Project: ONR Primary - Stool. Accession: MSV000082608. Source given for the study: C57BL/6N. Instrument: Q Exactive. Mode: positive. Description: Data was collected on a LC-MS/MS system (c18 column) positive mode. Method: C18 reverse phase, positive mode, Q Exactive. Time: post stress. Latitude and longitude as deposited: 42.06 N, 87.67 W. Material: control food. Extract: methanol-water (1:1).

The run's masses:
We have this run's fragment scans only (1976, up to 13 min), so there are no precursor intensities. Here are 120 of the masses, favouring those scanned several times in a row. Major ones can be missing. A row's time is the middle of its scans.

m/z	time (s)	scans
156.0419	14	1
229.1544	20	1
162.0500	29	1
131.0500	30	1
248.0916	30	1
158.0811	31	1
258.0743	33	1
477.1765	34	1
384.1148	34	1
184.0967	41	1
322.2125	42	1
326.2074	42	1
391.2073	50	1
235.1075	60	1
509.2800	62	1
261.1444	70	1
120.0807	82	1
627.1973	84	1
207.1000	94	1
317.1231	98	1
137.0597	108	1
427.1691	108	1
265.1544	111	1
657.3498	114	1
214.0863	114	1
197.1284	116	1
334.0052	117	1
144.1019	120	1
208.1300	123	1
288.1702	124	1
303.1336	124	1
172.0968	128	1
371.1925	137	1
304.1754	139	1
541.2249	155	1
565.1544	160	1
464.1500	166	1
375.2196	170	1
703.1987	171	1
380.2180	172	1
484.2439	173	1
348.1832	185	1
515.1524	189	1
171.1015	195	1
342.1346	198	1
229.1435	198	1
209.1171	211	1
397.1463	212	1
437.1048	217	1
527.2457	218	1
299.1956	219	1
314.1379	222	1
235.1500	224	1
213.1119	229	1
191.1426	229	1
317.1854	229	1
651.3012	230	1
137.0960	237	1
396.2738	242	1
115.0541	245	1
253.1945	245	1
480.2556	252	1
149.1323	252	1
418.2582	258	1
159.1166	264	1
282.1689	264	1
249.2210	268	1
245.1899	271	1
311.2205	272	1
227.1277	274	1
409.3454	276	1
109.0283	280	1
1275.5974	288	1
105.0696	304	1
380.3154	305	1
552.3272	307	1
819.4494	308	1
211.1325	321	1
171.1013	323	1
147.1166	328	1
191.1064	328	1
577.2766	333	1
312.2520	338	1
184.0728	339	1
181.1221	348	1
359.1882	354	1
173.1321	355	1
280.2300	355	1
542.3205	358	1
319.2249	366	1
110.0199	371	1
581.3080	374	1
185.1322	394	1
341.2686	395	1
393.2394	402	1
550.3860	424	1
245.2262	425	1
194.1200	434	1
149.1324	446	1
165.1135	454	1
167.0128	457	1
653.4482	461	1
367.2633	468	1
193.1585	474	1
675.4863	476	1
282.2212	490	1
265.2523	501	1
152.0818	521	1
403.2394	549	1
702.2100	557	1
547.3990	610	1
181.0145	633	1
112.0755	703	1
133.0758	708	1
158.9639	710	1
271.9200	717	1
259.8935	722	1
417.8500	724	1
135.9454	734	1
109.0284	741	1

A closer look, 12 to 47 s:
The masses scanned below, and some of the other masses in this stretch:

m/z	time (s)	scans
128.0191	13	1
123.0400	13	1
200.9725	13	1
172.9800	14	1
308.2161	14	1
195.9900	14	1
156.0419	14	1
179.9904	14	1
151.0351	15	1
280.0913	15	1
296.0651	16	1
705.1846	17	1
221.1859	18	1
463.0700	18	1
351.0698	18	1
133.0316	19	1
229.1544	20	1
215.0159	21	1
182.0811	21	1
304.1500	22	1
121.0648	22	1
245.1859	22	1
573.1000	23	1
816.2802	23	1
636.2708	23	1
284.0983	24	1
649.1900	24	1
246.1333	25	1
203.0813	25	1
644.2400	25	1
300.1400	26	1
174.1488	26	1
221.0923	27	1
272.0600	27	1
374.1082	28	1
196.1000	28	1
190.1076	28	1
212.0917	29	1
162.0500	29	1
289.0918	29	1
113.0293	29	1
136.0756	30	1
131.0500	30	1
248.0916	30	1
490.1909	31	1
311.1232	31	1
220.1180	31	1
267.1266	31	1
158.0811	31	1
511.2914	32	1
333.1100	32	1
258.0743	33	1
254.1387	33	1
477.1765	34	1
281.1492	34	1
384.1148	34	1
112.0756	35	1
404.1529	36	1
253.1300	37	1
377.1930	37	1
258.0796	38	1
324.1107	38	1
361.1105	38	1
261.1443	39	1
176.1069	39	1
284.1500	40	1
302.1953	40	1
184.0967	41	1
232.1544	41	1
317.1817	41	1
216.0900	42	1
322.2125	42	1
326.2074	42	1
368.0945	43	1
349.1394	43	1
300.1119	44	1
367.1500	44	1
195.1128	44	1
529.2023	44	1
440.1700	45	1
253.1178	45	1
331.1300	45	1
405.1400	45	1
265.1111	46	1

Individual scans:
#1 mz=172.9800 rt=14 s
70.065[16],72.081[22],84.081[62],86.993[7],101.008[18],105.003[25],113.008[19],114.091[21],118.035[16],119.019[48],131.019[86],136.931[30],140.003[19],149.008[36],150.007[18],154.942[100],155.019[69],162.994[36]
No annotation.

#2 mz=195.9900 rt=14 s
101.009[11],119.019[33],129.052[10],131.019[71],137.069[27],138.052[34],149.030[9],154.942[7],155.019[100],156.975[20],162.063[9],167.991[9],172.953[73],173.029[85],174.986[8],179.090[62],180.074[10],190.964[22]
Unassigned.

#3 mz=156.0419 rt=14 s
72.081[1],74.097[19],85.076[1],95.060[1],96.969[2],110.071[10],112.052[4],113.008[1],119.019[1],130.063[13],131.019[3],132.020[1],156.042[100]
Likely inorganic or metal-containing ion. A better scan would help confirm this.

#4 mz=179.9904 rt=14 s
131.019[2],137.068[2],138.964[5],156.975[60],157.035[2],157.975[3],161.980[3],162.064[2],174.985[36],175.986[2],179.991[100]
Likely inorganic or metal-containing ion.

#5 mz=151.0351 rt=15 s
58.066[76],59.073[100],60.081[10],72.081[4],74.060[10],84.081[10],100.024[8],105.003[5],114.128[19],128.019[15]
Probably not a sample metabolite as such: magnesium adduct ion, MgC5H7N2O2+. A better scan would help confirm this.

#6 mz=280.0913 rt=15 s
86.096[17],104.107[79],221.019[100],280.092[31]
Glycero-3-phosphocholine, C[N+](C)(C)CCOP(=O)([O-])OCC(O)CO; C8H20NO6P, [M+Na]+. No standard was run. Likely class: Glycerophospholipids.
Structure candidates for C8H20NO6P [M+Na]+, most likely first: Glycero-3-phosphocholine, C[N+](C)(C)CCOP(=O)([O-])OCC(O)CO: 0.98; other: 0.02
Fragment ions: m/z 86.096 C5H12N+; m/z 104.107 C5H14NO+ choline; m/z 221.019 C5H11NaO6P+ from *CCOP(=O)([O-])OCC(O)CO; m/z 280.092 C8H20NNaO6P+ (precursor)

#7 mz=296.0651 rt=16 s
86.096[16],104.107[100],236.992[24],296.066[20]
Elutes with scan 6, and together they fit one molecule, C8H20NO6P, as [M+Na]+ there and [M+K]+ here. [M+K]+ of C8H20NO6P, probably Glycero-3-phosphocholine, C[N+](C)(C)CCOP(=O)([O-])OCC(O)CO. Likely class: Glycerophospholipids.
Structure candidates for C8H20NO6P [M+K]+, most likely first: Glycero-3-phosphocholine, C[N+](C)(C)CCOP(=O)([O-])OCC(O)CO: 0.87; other: 0.13
Fragment ions: m/z 86.096 C5H12N+; m/z 104.107 C5H14NO+ choline; m/z 236.992 C5H11KO6P+ from *CCOP(=O)([O-])OCC(O)CO; m/z 296.066 C8H20KNO6P+ (precursor)

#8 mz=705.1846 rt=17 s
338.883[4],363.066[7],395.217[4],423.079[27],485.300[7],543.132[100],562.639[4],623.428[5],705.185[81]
Ion formula probably C27H38NaO20+.
Fragment ions: m/z 543.132 C21H28NaO15+; m/z 705.185 C27H38NaO20+ (precursor)

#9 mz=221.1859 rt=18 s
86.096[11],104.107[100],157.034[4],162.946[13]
Small ions: 104.107 C5H14NO+, 86.096 C5H12N+. Possible markers: 104.107 (choline). Tentative formulas, best first: C10H25N2O3+ 0.43.

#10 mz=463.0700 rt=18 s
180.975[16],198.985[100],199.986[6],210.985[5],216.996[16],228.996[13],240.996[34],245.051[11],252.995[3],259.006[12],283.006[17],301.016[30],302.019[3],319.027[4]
Precursor loses C6H10O5 to 301.016, C6H12O6 to 283.006.

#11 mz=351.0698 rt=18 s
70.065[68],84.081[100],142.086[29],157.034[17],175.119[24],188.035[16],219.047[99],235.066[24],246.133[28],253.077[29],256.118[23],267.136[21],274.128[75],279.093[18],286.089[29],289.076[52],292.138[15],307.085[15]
Small ions: 142.086 C7H12NO2+, 84.081 C5H10N+, 70.065 C4H8N+. Possible markers: 84.081 (lysine or pipecolate immonium), 70.065 (proline immonium).

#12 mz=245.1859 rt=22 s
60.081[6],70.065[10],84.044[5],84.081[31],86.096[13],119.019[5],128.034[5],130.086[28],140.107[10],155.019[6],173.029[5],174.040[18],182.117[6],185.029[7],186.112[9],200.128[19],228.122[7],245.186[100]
Ion formula probably C12H25N2O3+. Likely class: Carboxylic acids and derivatives.
Fragment ions: m/z 60.081 C3H10N+; m/z 70.065 C4H8N+; m/z 84.044 C4H6NO+; m/z 84.081 C5H10N+; m/z 86.096 C5H12N+; m/z 128.034 C5H6NO3+; m/z 130.086 C6H12NO2+; m/z 140.107 C8H14NO+; m/z 182.117 C10H16NO2+; m/z 186.112 C9H16NO3+; m/z 200.128 C10H18NO3+; m/z 245.186 C12H25N2O3+ (precursor)

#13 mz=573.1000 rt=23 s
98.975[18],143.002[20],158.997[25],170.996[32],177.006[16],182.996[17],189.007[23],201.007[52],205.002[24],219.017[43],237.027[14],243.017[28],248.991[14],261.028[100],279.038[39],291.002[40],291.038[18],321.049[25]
Not annotated.

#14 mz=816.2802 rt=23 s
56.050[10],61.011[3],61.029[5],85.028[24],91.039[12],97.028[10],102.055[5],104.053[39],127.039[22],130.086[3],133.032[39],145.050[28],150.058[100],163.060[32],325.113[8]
Small ions: 163.060 C6H11O5+, 145.050 C6H9O4+, 127.039 C6H7O3+, 97.028 C5H5O2+, 91.039 C3H7O3+, 85.028 C4H5O2+, 61.029 C2H5O2+, 56.050 C3H6N+. Possible markers: 163.060 (hexose oxonium).

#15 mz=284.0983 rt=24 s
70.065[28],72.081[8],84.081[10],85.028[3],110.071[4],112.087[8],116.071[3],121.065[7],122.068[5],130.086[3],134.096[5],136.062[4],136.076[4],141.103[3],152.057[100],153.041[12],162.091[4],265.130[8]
[M+H]+ of C10H13N5O5; best candidate, uncertain: Guanosine, Nc1nc2c(ncn2C2OC(CO)C(O)C2O)c(=O)[nH]1. Likely class: Purine nucleosides.
Structure candidates for C10H13N5O5 [M+H]+, most likely first: Guanosine, Nc1nc2c(ncn2C2OC(CO)C(O)C2O)c(=O)[nH]1: 0.64; other: 0.36
Fragment ions: m/z 70.065 C4H8N+; m/z 72.081 C4H10N+; m/z 84.081 C5H10N+; m/z 110.071 C5H8N3+; m/z 112.087 C5H10N3+; m/z 152.057 C5H6N5O+; m/z 153.041 C5H5N4O2+

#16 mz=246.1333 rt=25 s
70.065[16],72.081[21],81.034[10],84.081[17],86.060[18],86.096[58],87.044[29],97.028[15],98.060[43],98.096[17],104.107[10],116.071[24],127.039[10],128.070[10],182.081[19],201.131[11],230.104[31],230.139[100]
Ion formula C11H20NO5+; adduct and structure open.
Fragment ions: m/z 70.065 C4H8N+; m/z 72.081 C4H10N+; m/z 81.034 C5H5O+; m/z 84.081 C5H10N+; m/z 86.060 C4H8NO+; m/z 86.096 C5H12N+; m/z 87.044 C4H7O2+; m/z 97.028 C5H5O2+; m/z 98.060 C5H8NO+; m/z 98.096 C6H12N+; m/z 104.107 C5H14NO+; m/z 116.071 C5H10NO2+; m/z 127.039 C6H7O3+; m/z 128.070 C6H10NO2+; m/z 182.081 C9H12NO3+

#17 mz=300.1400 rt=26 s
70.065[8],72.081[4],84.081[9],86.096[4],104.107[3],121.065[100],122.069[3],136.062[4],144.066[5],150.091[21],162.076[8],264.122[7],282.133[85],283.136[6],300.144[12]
Small ions: 150.091 C9H12NO+, 144.066 C6H10NO3+, 121.065 C8H9O+, 84.081 C5H10N+, 70.065 C4H8N+.

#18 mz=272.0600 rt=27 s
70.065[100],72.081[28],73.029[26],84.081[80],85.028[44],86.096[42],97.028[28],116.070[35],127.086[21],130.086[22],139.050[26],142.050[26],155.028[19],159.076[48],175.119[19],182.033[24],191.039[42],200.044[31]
[M+H]+ of C13H15Cl2NO; best candidate, uncertain: Clorgiline, C#CCN(C)CCCOc1ccc(Cl)cc1Cl. Much of the strong signal is not assigned to this ion.

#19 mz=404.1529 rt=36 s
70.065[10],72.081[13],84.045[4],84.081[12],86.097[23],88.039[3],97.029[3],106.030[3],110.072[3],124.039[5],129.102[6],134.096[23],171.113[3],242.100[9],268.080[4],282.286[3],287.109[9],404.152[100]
Precursor loses C6H10O5 to 242.100. Small ions: 134.096 C9H12N+, 129.102 C6H13N2O+, 124.039 C6H6NO2+, 97.029 C5H5O2+, 88.039 C3H6NO2+, 86.097 C5H12N+, 84.081 C5H10N+, 84.045 C4H6NO+, 72.081 C4H10N+, 70.065 C4H8N+. Possible markers: 86.097 (leucine or isoleucine immonium), 84.081 (lysine or pipecolate immonium), 84.045 (glutamate or glutamine fragment).

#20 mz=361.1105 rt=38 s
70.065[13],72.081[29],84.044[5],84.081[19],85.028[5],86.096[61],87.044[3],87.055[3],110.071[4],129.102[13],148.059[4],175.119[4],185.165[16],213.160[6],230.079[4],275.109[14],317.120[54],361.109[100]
Precursor loses CO2 to 317.120, C3H2O3 to 275.109. Small ions: 129.102 C6H13N2O+, 110.071 C5H8N3+, 87.055 C3H7N2O+, 87.044 C4H7O2+, 86.096 C5H12N+, 85.028 C4H5O2+, 84.081 C5H10N+, 84.044 C4H6NO+, 72.081 C4H10N+, 70.065 C4H8N+. Possible markers: 86.096 (leucine or isoleucine immonium), 84.081 (lysine or pipecolate immonium), 70.065 (proline immonium).

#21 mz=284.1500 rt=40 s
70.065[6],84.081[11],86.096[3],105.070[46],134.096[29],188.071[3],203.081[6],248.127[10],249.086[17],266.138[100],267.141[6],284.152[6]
Ion C14H22NO5+, likely [M+H]+ of C14H21NO5; structure open.
Fragment ions: m/z 70.065 C4H8N+; m/z 84.081 C5H10N+; m/z 105.070 C8H9+; m/z 134.096 C9H12N+; m/z 248.127 C14H18NO3+; m/z 266.138 C14H20NO4+; m/z 284.152 C14H22NO5+ (precursor)

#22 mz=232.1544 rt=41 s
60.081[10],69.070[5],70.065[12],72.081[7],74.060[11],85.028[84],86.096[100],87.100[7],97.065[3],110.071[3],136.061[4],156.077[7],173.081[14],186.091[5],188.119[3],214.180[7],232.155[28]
Fragments are those of a acylcarnitine. Mass fits CAR 4:0, C11H21NO4, as [M+H]+.
Fragment ions: m/z 60.081 C3H10N+; m/z 69.070 C5H9+; m/z 70.065 C4H8N+; m/z 72.081 C4H10N+; m/z 74.060 C3H8NO+; m/z 85.028 C4H5O2+; m/z 86.096 C5H12N+; m/z 173.081 C8H13O4+; m/z 232.155 C11H22NO4+ (precursor)

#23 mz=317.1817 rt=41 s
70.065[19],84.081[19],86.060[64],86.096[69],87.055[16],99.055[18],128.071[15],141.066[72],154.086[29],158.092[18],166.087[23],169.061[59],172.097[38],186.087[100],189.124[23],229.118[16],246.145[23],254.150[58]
Ion C13H25N4O5+, likely [M+H]+ of C13H24N4O5; structure open. Likely class: Polypeptides.
Structure candidates for C13H24N4O5 [M+H]+, most likely first: Ala-Asn-Leu, CC(C)CC(NC(=O)C(CC(N)=O)NC(=O)C(C)N)C(=O)O: 0.14; Ala-Asn-Ile, CCC(C)C(NC(=O)C(CC(N)=O)NC(=O)C(C)N)C(=O)O: 0.07; other: 0.79
Fragment ions: m/z 70.065 C4H8N+; m/z 84.081 C5H10N+; m/z 86.060 C4H8NO+; m/z 86.096 C5H12N+; m/z 87.055 C3H7N2O+; m/z 99.055 C4H7N2O+; m/z 128.071 C6H10NO2+; m/z 141.066 C6H9N2O2+; m/z 154.086 C8H12NO2+; m/z 158.092 C6H12N3O2+; m/z 166.087 C9H12NO2+; m/z 169.061 C7H9N2O3+; m/z 172.097 C8H14NO3+; m/z 186.087 C7H12N3O3+; m/z 189.124 C8H17N2O3+; m/z 229.118 C10H17N2O4+; m/z 246.145 C10H20N3O4+; m/z 254.150 C12H20N3O3+

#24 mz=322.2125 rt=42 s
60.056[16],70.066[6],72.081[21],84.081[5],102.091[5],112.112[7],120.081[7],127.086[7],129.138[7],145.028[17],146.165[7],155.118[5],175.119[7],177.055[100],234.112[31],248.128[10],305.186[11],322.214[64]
Ion C17H28N3O3+, likely [M+H]+ of C17H27N3O3; structure open.
Structure candidates for C17H27N3O3 [M+H]+, most likely first: COc1cc(C=CC(=O)NCCCNCCCCN)ccc1O (in silico): 0.18; COc1cc(C=CC(=O)NCCCCNCCCN)ccc1O: 0.16; other: 0.66
Fragment ions: m/z 70.066 C4H8N+; m/z 72.081 C4H10N+; m/z 84.081 C5H10N+; m/z 102.091 C5H12NO+; m/z 112.112 C7H14N+; m/z 120.081 C8H10N+; m/z 127.086 C6H11N2O+; m/z 129.138 C7H17N2+; m/z 145.028 C9H5O2+; m/z 146.165 C7H20N3+; m/z 155.118 C8H15N2O+; m/z 177.055 C10H9O3+; m/z 234.112 C13H16NO3+; m/z 248.128 C14H18NO3+; m/z 305.186 C17H25N2O3+; m/z 322.214 C17H28N3O3+ (precursor)

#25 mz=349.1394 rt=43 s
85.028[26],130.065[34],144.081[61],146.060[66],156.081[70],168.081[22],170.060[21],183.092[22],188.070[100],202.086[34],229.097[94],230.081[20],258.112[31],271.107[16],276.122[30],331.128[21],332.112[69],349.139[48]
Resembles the [M+H]+ spectrum of 1-beta-D-Glucopyranosyl-L-tryptophan (NC(Cc1cn(C2OC(CO)C(O)C(O)C2O)c2ccccc12)C(=O)O, m/z 367.1500); the precursor differs by -H2O. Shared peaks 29, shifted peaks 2. Ion formula C17H21N2O6+. Most simply water lost: an anhydro form, or an in-source dehydration ion of the same compound, position undetermined. The scaffold is a hypothesis.
Fragment ions: m/z 85.028 C4H5O2+; m/z 130.065 C9H8N+; m/z 144.081 C10H10N+; m/z 146.060 C9H8NO+; m/z 156.081 C11H10N+; m/z 168.081 C12H10N+; m/z 170.060 C11H8NO+; m/z 183.092 C12H11N2+; m/z 188.070 C11H10NO2+; m/z 202.086 C12H12NO2+; m/z 229.097 C13H13N2O2+; m/z 230.081 C13H12NO3+; m/z 258.112 C15H16NO3+; m/z 276.122 C15H18NO4+; m/z 332.112 C17H18NO6+; m/z 349.139 C17H21N2O6+ (precursor)

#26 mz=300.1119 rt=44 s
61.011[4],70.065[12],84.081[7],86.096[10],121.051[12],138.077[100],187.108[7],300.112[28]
Ion formula probably C11H18N5O3S+. A better scan would help confirm this.
Structure candidates for C11H17N5O3S [M+H]+, most likely first: CSCC1OC(n2cnc3c2NCN=C3N)C(O)C1O (in silico): 0.12; other: 0.88
Fragment ions: m/z 61.011 C2H5S+; m/z 70.065 C4H8N+; m/z 84.081 C5H10N+; m/z 86.096 C5H12N+; m/z 121.051 C5H5N4+; m/z 138.077 C5H8N5+; m/z 187.108 C8H15N2O3+; m/z 300.112 C11H18N5O3S+ (precursor)

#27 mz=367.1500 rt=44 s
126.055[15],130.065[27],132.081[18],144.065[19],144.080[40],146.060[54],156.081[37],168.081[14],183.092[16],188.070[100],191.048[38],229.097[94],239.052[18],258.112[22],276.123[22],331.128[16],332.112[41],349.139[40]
Tentative: 1-beta-D-Glucopyranosyl-L-tryptophan (C17H22N2O7, [M+H]+), NC(Cc1cn(C2OC(CO)C(O)C(O)C2O)c2ccccc12)C(=O)O, or a close isomer. Class: Nucleosides, nucleotides, and analogues > Nucleoside and nucleotide analogues.
Fragment ions: m/z 130.065 C9H8N+; m/z 132.081 C9H10N+; m/z 144.080 C10H10N+; m/z 146.060 C9H8NO+; m/z 156.081 C11H10N+; m/z 168.081 C12H10N+; m/z 183.092 C12H11N2+; m/z 188.070 C11H10NO2+; m/z 229.097 C13H13N2O2+; m/z 258.112 C15H16NO3+; m/z 276.123 C15H18NO4+; m/z 332.112 C17H18NO6+

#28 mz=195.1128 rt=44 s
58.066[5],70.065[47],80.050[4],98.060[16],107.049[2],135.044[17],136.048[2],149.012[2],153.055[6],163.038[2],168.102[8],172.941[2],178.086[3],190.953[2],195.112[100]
Ion formula C10H15N2O2+; adduct and structure open.
Fragment ions: m/z 58.066 C3H8N+; m/z 70.065 C4H8N+; m/z 80.050 C5H6N+; m/z 98.060 C5H8NO+; m/z 107.049 C7H7O+; m/z 135.044 C8H7O2+; m/z 168.102 C9H14NO2+; m/z 178.086 C10H12NO2+; m/z 195.112 C10H15N2O2+ (precursor)

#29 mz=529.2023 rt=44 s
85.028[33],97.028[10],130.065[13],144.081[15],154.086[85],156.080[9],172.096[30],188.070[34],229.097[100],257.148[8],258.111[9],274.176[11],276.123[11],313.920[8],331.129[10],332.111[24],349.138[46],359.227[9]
Ion C23H33N2O12+, likely [M+H]+ of C23H32N2O12; structure open.
Fragment ions: m/z 85.028 C4H5O2+; m/z 97.028 C5H5O2+; m/z 130.065 C9H8N+; m/z 144.081 C10H10N+; m/z 154.086 C8H12NO2+; m/z 156.080 C11H10N+; m/z 172.096 C8H14NO3+; m/z 188.070 C11H10NO2+; m/z 229.097 C13H13N2O2+; m/z 257.148 C12H21N2O4+; m/z 258.111 C15H16NO3+; m/z 276.123 C15H18NO4+; m/z 331.129 C17H19N2O5+; m/z 332.111 C14H20O9+•; m/z 349.138 C17H21N2O6+

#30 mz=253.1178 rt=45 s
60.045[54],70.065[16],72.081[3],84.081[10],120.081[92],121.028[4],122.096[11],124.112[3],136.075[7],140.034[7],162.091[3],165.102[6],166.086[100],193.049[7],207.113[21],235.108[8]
Level 3: C12H16N2O4 | [M+H]+ | Ser-phe or isomer | C(O)C(N)C(=O)NC(Cc1ccccc1)C(=O)O. Belongs to Carboxylic acids and derivatives.
Fragment ions: m/z 60.045 C2H6NO+; m/z 70.065 C4H8N+; m/z 72.081 C4H10N+; m/z 84.081 C5H10N+; m/z 120.081 C8H10N+; m/z 136.075 C8H10NO+; m/z 162.091 C10H12NO+; m/z 166.086 C9H12NO2+; m/z 207.113 C11H15N2O2+; m/z 235.108 C12H15N2O3+

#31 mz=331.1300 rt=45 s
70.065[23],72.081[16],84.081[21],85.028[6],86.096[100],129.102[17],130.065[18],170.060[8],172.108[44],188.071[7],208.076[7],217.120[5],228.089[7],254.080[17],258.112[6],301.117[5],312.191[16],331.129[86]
Small ions: 130.065 C9H8N+, 129.102 C6H13N2O+, 86.096 C5H12N+, 85.028 C4H5O2+, 84.081 C5H10N+, 72.081 C4H10N+, 70.065 C4H8N+. Possible markers: 130.065 (indole methylene), 86.096 (leucine or isoleucine immonium), 84.081 (lysine or pipecolate immonium).

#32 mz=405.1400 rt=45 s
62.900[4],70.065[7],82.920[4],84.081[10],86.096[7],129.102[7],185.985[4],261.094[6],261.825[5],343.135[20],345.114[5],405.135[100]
Small ions: 86.096 C5H12N+, 84.081 C5H10N+, 70.065 C4H8N+. Possible markers: 86.096 (leucine or isoleucine immonium), 84.081 (lysine or pipecolate immonium), 70.065 (proline immonium).

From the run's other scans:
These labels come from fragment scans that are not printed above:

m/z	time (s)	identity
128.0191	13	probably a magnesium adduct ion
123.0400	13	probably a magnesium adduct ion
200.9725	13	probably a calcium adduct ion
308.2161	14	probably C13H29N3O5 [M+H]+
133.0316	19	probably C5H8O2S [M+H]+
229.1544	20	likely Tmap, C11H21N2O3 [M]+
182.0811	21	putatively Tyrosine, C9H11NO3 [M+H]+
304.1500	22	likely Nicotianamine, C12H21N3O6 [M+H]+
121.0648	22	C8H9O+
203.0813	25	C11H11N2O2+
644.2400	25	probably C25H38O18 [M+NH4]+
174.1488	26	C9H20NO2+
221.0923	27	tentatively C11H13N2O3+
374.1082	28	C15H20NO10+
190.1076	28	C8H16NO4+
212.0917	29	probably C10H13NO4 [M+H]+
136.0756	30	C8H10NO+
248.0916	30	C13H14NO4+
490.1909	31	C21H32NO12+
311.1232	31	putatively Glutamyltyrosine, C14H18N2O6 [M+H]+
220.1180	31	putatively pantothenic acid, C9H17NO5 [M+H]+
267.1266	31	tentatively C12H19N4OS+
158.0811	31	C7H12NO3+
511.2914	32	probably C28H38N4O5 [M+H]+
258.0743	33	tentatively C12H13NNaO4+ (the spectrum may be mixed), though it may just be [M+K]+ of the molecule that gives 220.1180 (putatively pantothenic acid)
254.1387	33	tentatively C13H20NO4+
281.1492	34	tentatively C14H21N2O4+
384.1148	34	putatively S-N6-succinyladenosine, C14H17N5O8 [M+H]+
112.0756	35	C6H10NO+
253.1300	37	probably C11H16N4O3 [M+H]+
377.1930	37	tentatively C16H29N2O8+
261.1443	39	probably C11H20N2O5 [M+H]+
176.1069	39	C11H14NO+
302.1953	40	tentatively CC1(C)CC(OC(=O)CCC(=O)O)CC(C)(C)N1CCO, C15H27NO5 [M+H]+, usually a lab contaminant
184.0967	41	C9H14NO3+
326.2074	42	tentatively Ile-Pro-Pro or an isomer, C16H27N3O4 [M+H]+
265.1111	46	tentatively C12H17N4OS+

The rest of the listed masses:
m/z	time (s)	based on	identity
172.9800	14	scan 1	unknown
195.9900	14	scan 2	unknown
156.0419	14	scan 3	probably an inorganic or metal-containing ion
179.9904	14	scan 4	probably an inorganic or metal-containing ion
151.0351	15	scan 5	probably a magnesium adduct ion
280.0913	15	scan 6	Glycero-3-phosphocholine, C8H20NO6P [M+Na]+
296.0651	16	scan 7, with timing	probably [M+K]+ of the molecule that gives 280.0913 (Glycero-3-phosphocholine)
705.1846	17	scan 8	tentatively C27H38NaO20+
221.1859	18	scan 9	unknown
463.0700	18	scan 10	unknown
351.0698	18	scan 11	unknown
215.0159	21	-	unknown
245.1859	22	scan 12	tentatively C12H25N2O3+
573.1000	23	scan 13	unknown
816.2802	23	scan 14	unknown
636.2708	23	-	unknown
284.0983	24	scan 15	tentatively Guanosine, C10H13N5O5 [M+H]+
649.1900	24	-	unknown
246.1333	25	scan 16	C11H20NO5+
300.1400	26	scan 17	unknown
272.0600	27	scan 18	tentatively Clorgiline, C13H15Cl2NO [M+H]+ (the spectrum may be mixed)
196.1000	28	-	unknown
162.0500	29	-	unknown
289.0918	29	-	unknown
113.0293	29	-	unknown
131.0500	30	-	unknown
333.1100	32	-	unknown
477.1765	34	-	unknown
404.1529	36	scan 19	unknown
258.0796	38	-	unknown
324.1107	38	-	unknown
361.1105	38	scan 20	unknown
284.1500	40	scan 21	probably C14H21NO5 [M+H]+
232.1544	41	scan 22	CAR 4:0, C11H21NO4 [M+H]+
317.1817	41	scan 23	probably C13H24N4O5 [M+H]+
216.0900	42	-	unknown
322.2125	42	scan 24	probably C17H27N3O3 [M+H]+
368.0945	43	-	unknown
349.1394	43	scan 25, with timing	probably [M+H-H2O]+ of the molecule that gives 367.1500 (tentatively 1-beta-D-Glucopyranosyl-L-tryptophan or an isomer)
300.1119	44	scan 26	tentatively C11H18N5O3S+
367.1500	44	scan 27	tentatively 1-beta-D-Glucopyranosyl-L-tryptophan or an isomer, C17H22N2O7 [M+H]+
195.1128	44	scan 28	C10H15N2O2+
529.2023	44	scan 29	probably C23H32N2O12 [M+H]+
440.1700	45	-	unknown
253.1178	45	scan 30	tentatively Ser-phe or an isomer, C12H16N2O4 [M+H]+
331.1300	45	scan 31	unknown
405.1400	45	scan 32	unknown

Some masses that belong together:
- At 15 s, 2 masses probably come from one molecule, Glycero-3-phosphocholine (C8H20NO6P): 280.0913 [M+Na]+ and 296.0651 [M+K]+.
- At 44 s, 2 masses probably come from one molecule, tentatively 1-beta-D-Glucopyranosyl-L-tryptophan or an isomer (C17H22N2O7): 367.1500 [M+H]+ and 349.1394 [M+H-H2O]+.